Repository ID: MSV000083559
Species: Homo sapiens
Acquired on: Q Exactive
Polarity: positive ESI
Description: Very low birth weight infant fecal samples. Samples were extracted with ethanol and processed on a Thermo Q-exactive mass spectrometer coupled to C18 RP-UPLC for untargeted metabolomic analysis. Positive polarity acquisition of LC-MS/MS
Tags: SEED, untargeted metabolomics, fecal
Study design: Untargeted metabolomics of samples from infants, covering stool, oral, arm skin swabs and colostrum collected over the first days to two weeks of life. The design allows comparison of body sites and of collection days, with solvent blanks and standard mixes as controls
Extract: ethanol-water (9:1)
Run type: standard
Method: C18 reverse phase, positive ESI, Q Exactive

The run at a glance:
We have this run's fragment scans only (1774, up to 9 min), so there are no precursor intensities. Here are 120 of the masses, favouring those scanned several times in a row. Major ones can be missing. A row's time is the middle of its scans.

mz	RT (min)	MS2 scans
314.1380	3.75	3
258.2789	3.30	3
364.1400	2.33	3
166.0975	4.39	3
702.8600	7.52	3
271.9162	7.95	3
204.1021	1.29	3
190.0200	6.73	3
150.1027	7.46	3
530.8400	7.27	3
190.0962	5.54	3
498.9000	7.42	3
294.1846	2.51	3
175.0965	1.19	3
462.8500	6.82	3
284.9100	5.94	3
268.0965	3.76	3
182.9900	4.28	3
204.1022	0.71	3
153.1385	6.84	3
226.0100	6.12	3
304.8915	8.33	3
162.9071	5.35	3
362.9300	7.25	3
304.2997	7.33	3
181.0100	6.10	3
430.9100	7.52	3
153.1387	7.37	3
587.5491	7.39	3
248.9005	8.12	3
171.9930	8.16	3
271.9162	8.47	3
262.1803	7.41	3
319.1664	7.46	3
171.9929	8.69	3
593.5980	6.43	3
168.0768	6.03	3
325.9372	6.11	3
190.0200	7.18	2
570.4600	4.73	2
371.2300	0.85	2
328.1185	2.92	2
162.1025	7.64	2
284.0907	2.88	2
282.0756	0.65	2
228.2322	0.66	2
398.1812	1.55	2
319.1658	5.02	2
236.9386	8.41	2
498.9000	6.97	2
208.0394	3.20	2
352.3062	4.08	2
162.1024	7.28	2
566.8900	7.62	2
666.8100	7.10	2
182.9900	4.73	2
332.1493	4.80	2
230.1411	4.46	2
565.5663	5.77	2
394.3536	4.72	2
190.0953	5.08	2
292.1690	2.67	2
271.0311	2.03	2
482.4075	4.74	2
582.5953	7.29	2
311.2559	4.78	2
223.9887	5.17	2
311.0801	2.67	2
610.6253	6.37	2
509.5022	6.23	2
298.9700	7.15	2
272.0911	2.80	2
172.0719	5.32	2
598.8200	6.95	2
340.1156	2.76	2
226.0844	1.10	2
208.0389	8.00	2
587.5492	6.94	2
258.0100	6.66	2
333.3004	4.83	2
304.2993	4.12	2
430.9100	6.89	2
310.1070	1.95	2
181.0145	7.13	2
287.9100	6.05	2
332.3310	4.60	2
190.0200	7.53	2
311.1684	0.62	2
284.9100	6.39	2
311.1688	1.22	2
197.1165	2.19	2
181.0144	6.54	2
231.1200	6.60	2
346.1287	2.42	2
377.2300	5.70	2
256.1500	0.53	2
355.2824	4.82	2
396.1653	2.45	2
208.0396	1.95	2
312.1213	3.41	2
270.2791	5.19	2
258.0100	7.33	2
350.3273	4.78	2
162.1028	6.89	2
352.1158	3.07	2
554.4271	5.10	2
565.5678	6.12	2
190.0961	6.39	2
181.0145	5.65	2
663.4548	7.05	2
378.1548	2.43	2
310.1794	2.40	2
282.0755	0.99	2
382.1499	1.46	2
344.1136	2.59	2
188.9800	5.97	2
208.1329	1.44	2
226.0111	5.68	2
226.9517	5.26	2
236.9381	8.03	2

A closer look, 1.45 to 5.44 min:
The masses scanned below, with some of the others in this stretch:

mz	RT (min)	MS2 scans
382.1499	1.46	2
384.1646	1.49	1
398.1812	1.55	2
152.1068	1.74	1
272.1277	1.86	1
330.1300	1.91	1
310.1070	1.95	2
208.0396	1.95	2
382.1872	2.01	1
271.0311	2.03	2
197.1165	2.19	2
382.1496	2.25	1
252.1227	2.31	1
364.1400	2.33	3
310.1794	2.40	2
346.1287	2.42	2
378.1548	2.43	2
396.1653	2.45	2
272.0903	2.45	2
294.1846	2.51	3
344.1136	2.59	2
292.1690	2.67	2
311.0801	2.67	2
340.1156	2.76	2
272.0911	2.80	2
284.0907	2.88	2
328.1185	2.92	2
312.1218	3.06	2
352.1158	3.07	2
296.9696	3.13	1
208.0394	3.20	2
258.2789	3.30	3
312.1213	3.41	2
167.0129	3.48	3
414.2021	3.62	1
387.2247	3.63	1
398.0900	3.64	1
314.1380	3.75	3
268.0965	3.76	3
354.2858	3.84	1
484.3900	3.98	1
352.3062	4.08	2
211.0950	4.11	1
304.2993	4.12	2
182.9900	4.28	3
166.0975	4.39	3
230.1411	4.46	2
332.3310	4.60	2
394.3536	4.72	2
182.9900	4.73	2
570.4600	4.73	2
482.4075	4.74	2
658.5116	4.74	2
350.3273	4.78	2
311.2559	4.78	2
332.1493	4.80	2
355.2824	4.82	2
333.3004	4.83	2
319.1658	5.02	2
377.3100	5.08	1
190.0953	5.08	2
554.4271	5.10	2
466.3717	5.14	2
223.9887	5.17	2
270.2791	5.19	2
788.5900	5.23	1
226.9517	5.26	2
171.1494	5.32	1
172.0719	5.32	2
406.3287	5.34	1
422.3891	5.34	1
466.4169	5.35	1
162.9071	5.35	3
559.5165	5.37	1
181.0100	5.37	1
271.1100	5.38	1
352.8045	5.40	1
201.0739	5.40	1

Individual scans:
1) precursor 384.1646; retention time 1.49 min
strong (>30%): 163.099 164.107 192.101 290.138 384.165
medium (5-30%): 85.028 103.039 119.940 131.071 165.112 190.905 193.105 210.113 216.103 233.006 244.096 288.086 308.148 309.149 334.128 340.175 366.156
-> Mass differences fit H2O to 366.156, CO2 to 340.175. Ranked ion formulas (unconfirmed): C18H26NO8+ 0.89. Top candidate: [M+H]+ of C18H25NO8. Under C18H26NO8+: fragments: 366.156 C18H24NO7+, 340.175 C17H26NO6+, 334.128 C17H20NO6+, 308.148 C16H22NO5+, 290.138 C16H20NO4+, 288.086 C15H14NO5+, 216.103 C13H14NO2+, 210.113 C11H16NO3+, 192.101 C11H14NO2+, 164.107 C10H14NO+, 131.071 C6H11O3+, 103.039 C4H7O3+, 85.028 C4H5O2+.

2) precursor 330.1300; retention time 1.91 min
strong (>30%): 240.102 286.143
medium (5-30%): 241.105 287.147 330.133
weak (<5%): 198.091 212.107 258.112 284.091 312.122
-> Ranked ion formulas (unconfirmed): C16H21NNaO5+ 0.19.

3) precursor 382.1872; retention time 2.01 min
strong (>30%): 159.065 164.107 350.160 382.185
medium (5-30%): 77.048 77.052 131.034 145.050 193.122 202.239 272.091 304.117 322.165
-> Mass differences fit CH4O to 350.160, C2H4O2 to 322.165. Ranked ion formulas (unconfirmed): C19H28NO7+ 0.46.

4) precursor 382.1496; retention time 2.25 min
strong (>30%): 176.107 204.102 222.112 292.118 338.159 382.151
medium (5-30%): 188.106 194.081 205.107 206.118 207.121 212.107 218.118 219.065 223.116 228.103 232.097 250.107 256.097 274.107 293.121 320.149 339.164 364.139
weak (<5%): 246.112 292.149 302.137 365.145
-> C18H24NO8+; most likely C18H23NO8 as [M+H]+. No structure assigned.
Fragment ions:
- 176.107 = C11H14NO+
- 188.106 = C12H14NO+
- 194.081 = C10H12NO3+
- 204.102 = C12H14NO2+
- 206.118 = C12H16NO2+
- 212.107 = C14H14NO+
- 218.118 = C13H16NO2+
- 219.065 = C12H11O4+
- 222.112 = C12H16NO3+
- 228.103 = C14H14NO2+
- 232.097 = C13H14NO3+
- 246.112 = C14H16NO3+
- 250.107 = C13H16NO4+
- 256.097 = C15H14NO3+
- 274.107 = C15H16NO4+
- 292.118 = C15H18NO5+ (C3H6O3 lost)
- 302.137 = C17H20NO4+ (CH4O4 lost)
- 320.149 = C17H22NO5+ (CH2O3 lost)
- 338.159 = C17H24NO6+ (CO2 lost)
- 364.139 = C18H22NO7+ (H2O lost)
- 382.151 = C18H24NO8+ precursor

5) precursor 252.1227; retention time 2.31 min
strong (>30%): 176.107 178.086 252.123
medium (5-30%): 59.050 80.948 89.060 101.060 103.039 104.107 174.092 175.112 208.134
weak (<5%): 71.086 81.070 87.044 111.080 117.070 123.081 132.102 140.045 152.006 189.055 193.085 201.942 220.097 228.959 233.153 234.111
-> C13H18NO4+; most likely C13H17NO4 as [M+H]+. No structure assigned.
Ranked candidates for C13H17NO4 [M+H]+:
- C=CC1=CC(C(C)(C)C(=O)O)C=CN1C(=O)OC, p=0.05
- COC(=O)c1c(C=C(C)C(=O)O)c(C)n(C)c1C, p=0.05
- something else, p=0.90
Fragment ions:
- 59.050 = C3H7O+
- 71.086 = C5H11+
- 81.070 = C6H9+
- 87.044 = C4H7O2+
- 89.060 = C4H9O2+
- 101.060 = C5H9O2+
- 103.039 = C4H7O3+
- 104.107 = C5H14NO+
- 111.080 = C7H11O+
- 117.070 = C9H9+
- 123.081 = C8H11O+
- 132.102 = C6H14NO2+
- 174.092 = C11H12NO+ (C2H6O3 lost)
- 175.112 = C12H15O+ (CH3NO3 lost)
- 176.107 = C11H14NO+ (C2H4O3 lost)
- 178.086 = C10H12NO2+ (C3H6O2 lost)
- 189.055 = C11H9O3+
- 193.085 = C11H13O3+ (C2H5NO lost)
- 208.134 = C12H18NO2+ (CO2 lost)
- 220.097 = C12H14NO3+ (CH4O lost)
- 252.123 = C13H18NO4+ precursor

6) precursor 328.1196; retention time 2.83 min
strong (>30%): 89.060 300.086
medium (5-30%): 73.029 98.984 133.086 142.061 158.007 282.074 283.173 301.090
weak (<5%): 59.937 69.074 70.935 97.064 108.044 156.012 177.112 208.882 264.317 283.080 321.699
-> Tentative composition C18H18NO5+. This scan alone may not settle the call.
Fragment ions:
- 73.029 = C3H5O2+
- 108.044 = C6H6NO+
- 300.086 = C16H14NO5+ (C2H4 lost)

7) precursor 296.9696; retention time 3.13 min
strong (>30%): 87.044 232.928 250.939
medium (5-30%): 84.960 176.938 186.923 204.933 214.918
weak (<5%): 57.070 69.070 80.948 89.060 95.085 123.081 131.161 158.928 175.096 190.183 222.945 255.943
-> Reads as inorganic or metal-containing ion.

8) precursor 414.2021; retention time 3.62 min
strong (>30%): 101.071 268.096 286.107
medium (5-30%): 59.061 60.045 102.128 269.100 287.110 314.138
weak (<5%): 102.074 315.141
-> Ranked ion formulas (unconfirmed): C22H28N3O5+ 0.63. Top candidate: [M+H]+ of C22H27N3O5. Under C22H28N3O5+: assigned product ions: 314.138 C18H20NO4+, 286.107 C16H16NO4+, 268.096 C16H14NO3+, 102.128 C6H16N+, 101.071 C4H9N2O+, 60.045 C2H6NO+, 59.061 C2H7N2+.

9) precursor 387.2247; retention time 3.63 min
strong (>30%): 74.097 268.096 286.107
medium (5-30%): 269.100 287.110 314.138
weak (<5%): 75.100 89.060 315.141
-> C22H31N2O4+; most likely C22H30N2O4 as [M+H]+. No structure assigned.
Fragment ions:
- 74.097 = C4H12N+
- 286.107 = C16H16NO4+
- 314.138 = C18H20NO4+ (C4H11N lost)

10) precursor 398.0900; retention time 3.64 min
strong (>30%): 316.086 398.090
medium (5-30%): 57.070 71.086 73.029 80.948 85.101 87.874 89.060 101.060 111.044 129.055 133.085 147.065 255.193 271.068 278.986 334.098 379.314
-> Ranked ion formulas (unconfirmed): C17H20NO8S+ 0.52. Under C17H20NO8S+: fragments: 316.086 C13H18NO6S+, 147.065 C6H11O4+, 133.085 C6H13O3+, 129.055 C6H9O3+, 111.044 C6H7O2+, 101.060 C5H9O2+, 89.060 C4H9O2+, 85.101 C6H13+, 73.029 C3H5O2+, 71.086 C5H11+, 57.070 C4H9+.

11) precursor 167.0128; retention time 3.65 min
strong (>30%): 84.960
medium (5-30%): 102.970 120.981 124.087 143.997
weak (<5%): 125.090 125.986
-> Likely calcium adduct ion: CaC5H7N2O2+.

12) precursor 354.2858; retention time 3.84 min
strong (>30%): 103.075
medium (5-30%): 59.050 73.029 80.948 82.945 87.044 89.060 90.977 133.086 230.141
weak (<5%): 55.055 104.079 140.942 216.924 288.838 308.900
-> C17H40NO6+; most likely C17H36O6 as [M+NH4]+. No structure assigned.
Ranked candidates for C17H36O6 [M+NH4]+:
- CCCCCCOCCOCCOCCOCCOCCOC, p=0.15
- something else, p=0.85
Fragment ions:
- 59.050 = C3H7O+
- 73.029 = C3H5O2+
- 87.044 = C4H7O2+
- 89.060 = C4H9O2+
- 103.075 = C5H11O2+
- 133.086 = C6H13O3+

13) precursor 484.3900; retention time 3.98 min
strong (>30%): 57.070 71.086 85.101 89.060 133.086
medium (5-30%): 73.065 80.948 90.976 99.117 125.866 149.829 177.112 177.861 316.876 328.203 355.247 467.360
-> Low-mass fragments fit 99.117 C7H15+, 89.060 C4H9O2+, 85.101 C6H13+, 73.065 C4H9O+, 71.086 C5H11+, 57.070 C4H9+. Often a marker: 89.060 (polyethylene glycol unit); isomers are possible. Ranked ion formulas (unconfirmed): C23H55N3O5P+ 0.24.

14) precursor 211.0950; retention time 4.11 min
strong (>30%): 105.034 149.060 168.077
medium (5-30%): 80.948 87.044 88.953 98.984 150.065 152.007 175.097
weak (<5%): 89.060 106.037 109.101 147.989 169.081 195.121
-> [M+H]+ of C11H14O4; best candidate, uncertain: 2-(2-Hydroxyethoxy)ethyl benzoate, O=C(OCCOCCO)c1ccccc1. Class: Benzene and substituted derivatives.
Ranked candidates for C11H14O4 [M+H]+:
- 2-(2-Hydroxyethoxy)ethyl benzoate, O=C(OCCOCCO)c1ccccc1, p=0.56
- something else, p=0.44
Fragment ions:
- 87.044 = C4H7O2+
- 89.060 = C4H9O2+
- 105.034 = C7H5O+
- 149.060 = C9H9O2+ (C2H6O2 lost)

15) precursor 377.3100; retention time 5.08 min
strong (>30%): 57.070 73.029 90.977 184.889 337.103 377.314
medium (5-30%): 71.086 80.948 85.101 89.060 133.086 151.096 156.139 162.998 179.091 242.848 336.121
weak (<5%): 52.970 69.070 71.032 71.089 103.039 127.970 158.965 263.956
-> Low-mass fragments fit 103.039 C4H7O3+, 89.060 C4H9O2+, 85.101 C6H13+, 73.029 C3H5O2+, 71.086 C5H11+, 69.070 C5H9+, 57.070 C4H9+. Often a marker: 89.060 (polyethylene glycol unit); isomers are possible.

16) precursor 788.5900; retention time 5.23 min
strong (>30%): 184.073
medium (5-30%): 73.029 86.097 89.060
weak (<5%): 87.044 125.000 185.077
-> Tentative composition C42H83N3O8P+.
Fragment ions:
- 73.029 = C3H5O2+
- 86.097 = C5H12N+
- 87.044 = C4H7O2+
- 184.073 = C5H15NO4P+

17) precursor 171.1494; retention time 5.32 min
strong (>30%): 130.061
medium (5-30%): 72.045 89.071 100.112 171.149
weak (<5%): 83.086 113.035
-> C9H19N2O+; most likely C9H18N2O as [M+H]+. No structure assigned. Much of the strong signal is not assigned to this ion.

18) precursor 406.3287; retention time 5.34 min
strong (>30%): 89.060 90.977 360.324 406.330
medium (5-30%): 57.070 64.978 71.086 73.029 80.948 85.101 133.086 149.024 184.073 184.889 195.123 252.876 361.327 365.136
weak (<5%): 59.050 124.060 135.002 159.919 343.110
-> C23H45NNaO3+; most likely C23H45NO3 as [M+Na]+. No structure assigned. This ion alone may not settle the call.
Fragment ions:
- 57.070 = C4H9+
- 59.050 = C3H7O+
- 71.086 = C5H11+
- 73.029 = C3H5O2+
- 85.101 = C6H13+
- 360.324 = C22H43NNaO+ (CH2O2 lost)
- 406.330 = C23H45NNaO3+ precursor

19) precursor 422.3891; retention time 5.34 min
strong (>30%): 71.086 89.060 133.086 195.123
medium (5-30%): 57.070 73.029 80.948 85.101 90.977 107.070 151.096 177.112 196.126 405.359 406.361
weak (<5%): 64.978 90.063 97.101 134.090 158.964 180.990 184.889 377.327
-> Low-mass fragments fit 107.070 C4H11O3+, 89.060 C4H9O2+, 85.101 C6H13+, 73.029 C3H5O2+, 71.086 C5H11+, 57.070 C4H9+. Often a marker: 89.060 (polyethylene glycol unit); isomers are possible.

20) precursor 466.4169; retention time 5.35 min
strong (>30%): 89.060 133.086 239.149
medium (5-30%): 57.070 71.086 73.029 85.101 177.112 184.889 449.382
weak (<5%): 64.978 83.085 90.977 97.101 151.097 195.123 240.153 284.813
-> Low-mass fragments fit 89.060 C4H9O2+, 85.101 C6H13+, 73.029 C3H5O2+, 71.086 C5H11+, 57.070 C4H9+. Often a marker: 89.060 (polyethylene glycol unit); isomers are possible.

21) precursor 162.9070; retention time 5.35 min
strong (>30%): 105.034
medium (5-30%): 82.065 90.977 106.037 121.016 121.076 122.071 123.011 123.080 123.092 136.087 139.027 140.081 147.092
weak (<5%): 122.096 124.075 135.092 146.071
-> No confident match or formula.

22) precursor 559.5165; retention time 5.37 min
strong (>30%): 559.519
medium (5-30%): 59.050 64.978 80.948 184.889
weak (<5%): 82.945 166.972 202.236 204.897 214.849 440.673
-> Tentative composition C34H68N2NaO2+. This ion alone may not settle the call.

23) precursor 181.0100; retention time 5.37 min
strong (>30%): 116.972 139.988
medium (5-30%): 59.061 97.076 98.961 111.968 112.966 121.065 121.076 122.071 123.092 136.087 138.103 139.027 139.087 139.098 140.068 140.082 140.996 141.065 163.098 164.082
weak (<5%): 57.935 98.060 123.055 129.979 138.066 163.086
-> Unassigned.

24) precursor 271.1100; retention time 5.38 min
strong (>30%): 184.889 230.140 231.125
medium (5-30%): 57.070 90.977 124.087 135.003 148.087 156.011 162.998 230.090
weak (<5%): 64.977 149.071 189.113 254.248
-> Low-mass fragments fit 57.070 C4H9+.

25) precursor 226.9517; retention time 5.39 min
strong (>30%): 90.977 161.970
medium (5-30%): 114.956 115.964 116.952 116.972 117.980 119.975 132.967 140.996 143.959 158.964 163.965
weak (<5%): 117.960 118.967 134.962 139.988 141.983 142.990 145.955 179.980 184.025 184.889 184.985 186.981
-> Reads as salt cluster ion.

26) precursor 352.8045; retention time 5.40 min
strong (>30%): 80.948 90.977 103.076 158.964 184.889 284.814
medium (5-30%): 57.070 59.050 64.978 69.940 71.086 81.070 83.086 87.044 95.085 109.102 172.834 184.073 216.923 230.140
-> Reads as inorganic or metal-containing ion.

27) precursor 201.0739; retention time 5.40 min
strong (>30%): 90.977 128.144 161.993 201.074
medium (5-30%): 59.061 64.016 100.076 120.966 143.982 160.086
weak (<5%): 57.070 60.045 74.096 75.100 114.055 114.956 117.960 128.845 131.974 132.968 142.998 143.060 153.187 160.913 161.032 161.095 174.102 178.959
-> Low-mass fragments fit 142.998 C5H3O5+, 60.045 C2H6NO+, 59.061 C2H7N2+, 57.070 C4H9+.

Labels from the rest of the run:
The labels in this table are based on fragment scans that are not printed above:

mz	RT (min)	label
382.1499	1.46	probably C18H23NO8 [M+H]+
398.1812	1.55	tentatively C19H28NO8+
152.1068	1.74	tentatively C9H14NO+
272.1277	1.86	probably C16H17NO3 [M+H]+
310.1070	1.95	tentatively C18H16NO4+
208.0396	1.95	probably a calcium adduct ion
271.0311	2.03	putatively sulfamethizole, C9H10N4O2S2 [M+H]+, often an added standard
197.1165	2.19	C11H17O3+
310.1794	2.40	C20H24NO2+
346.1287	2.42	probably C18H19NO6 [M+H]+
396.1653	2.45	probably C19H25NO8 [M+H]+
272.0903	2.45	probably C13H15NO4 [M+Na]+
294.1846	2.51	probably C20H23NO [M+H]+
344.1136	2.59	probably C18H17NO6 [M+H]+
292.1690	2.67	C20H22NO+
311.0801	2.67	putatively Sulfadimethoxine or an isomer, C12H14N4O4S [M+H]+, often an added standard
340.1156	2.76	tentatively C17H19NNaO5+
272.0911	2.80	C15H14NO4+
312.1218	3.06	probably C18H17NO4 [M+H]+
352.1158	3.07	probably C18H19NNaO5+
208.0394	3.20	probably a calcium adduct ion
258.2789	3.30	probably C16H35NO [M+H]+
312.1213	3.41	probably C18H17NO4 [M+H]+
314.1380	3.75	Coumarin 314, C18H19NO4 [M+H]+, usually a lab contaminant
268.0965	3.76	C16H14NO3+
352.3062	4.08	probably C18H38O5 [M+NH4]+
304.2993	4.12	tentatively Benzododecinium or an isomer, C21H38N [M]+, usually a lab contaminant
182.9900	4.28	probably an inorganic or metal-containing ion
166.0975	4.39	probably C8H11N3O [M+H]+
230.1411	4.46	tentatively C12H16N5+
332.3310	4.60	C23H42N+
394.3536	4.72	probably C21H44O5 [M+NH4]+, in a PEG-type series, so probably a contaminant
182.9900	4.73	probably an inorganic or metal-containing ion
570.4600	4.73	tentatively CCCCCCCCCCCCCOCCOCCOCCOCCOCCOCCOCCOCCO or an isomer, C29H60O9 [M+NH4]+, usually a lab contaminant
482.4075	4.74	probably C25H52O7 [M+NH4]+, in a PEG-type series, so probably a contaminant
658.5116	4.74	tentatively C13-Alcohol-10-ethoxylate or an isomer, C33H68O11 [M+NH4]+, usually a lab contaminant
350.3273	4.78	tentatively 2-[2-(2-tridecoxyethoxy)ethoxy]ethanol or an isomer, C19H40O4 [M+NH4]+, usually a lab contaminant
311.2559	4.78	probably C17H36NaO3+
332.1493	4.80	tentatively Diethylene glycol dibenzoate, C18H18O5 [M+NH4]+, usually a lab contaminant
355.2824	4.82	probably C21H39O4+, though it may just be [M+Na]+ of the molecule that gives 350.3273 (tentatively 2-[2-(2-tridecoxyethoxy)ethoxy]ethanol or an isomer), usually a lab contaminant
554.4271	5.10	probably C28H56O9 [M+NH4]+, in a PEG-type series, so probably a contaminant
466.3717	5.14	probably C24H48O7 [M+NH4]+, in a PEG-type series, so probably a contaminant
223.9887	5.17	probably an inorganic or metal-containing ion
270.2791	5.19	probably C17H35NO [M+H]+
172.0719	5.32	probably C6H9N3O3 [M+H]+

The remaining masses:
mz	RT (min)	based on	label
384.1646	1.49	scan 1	no label
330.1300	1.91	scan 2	no label
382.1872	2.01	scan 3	no label
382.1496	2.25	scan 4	probably C18H23NO8 [M+H]+
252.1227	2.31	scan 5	probably C13H17NO4 [M+H]+
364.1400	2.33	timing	probably [M+H-H2O]+ of the molecule that gives 382.1496 (C18H23NO8)
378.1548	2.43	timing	probably [M+H-H2O]+ of the molecule that gives 396.1653 (C19H25NO8)
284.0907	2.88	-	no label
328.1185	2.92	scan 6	tentatively C18H18NO5+
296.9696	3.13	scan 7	probably an inorganic or metal-containing ion
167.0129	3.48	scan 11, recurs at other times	probably a calcium adduct ion (perhaps background, or a peak's tail)
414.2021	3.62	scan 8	no label
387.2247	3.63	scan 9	probably C22H30N2O4 [M+H]+
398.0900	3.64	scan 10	no label
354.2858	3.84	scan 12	probably C17H36O6 [M+NH4]+
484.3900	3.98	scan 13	no label
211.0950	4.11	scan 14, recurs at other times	tentatively 2-(2-Hydroxyethoxy)ethyl benzoate, C11H14O4 [M+H]+, usually a lab contaminant (perhaps background, or a peak's tail)
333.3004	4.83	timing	probably [M+H]+ of the molecule that gives 350.3273 (tentatively 2-[2-(2-tridecoxyethoxy)ethoxy]ethanol or an isomer), usually a lab contaminant
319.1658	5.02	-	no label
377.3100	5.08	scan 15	no label
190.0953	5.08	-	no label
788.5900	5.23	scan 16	tentatively C42H83N3O8P+
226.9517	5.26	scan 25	probably a salt cluster ion
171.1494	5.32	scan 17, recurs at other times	probably C9H18N2O [M+H]+ (the spectrum may be mixed) (perhaps background, or a peak's tail)
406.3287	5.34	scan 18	probably C23H45NO3 [M+Na]+
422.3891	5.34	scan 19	no label
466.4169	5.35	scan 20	no label
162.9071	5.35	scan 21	no label
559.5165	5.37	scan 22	tentatively C34H68N2NaO2+
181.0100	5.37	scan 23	no label
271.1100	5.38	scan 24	no label
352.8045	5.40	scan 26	probably an inorganic or metal-containing ion
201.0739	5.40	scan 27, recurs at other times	no label (perhaps background, or a peak's tail)

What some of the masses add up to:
- At 2.25 min, 2 masses probably come from one molecule, C18H23NO8: 382.1496 [M+H]+ and 364.1400 [M+H-H2O]+.
- At 2.45 min, 2 masses probably come from one molecule, C19H25NO8: 396.1653 [M+H]+ and 378.1548 [M+H-H2O]+.
- At 4.78 min, 2 masses probably come from one molecule, tentatively 2-[2-(2-tridecoxyethoxy)ethoxy]ethanol or an isomer (C19H40O4), usually a lab contaminant: 350.3273 [M+NH4]+ and 333.3004 [M+H]+.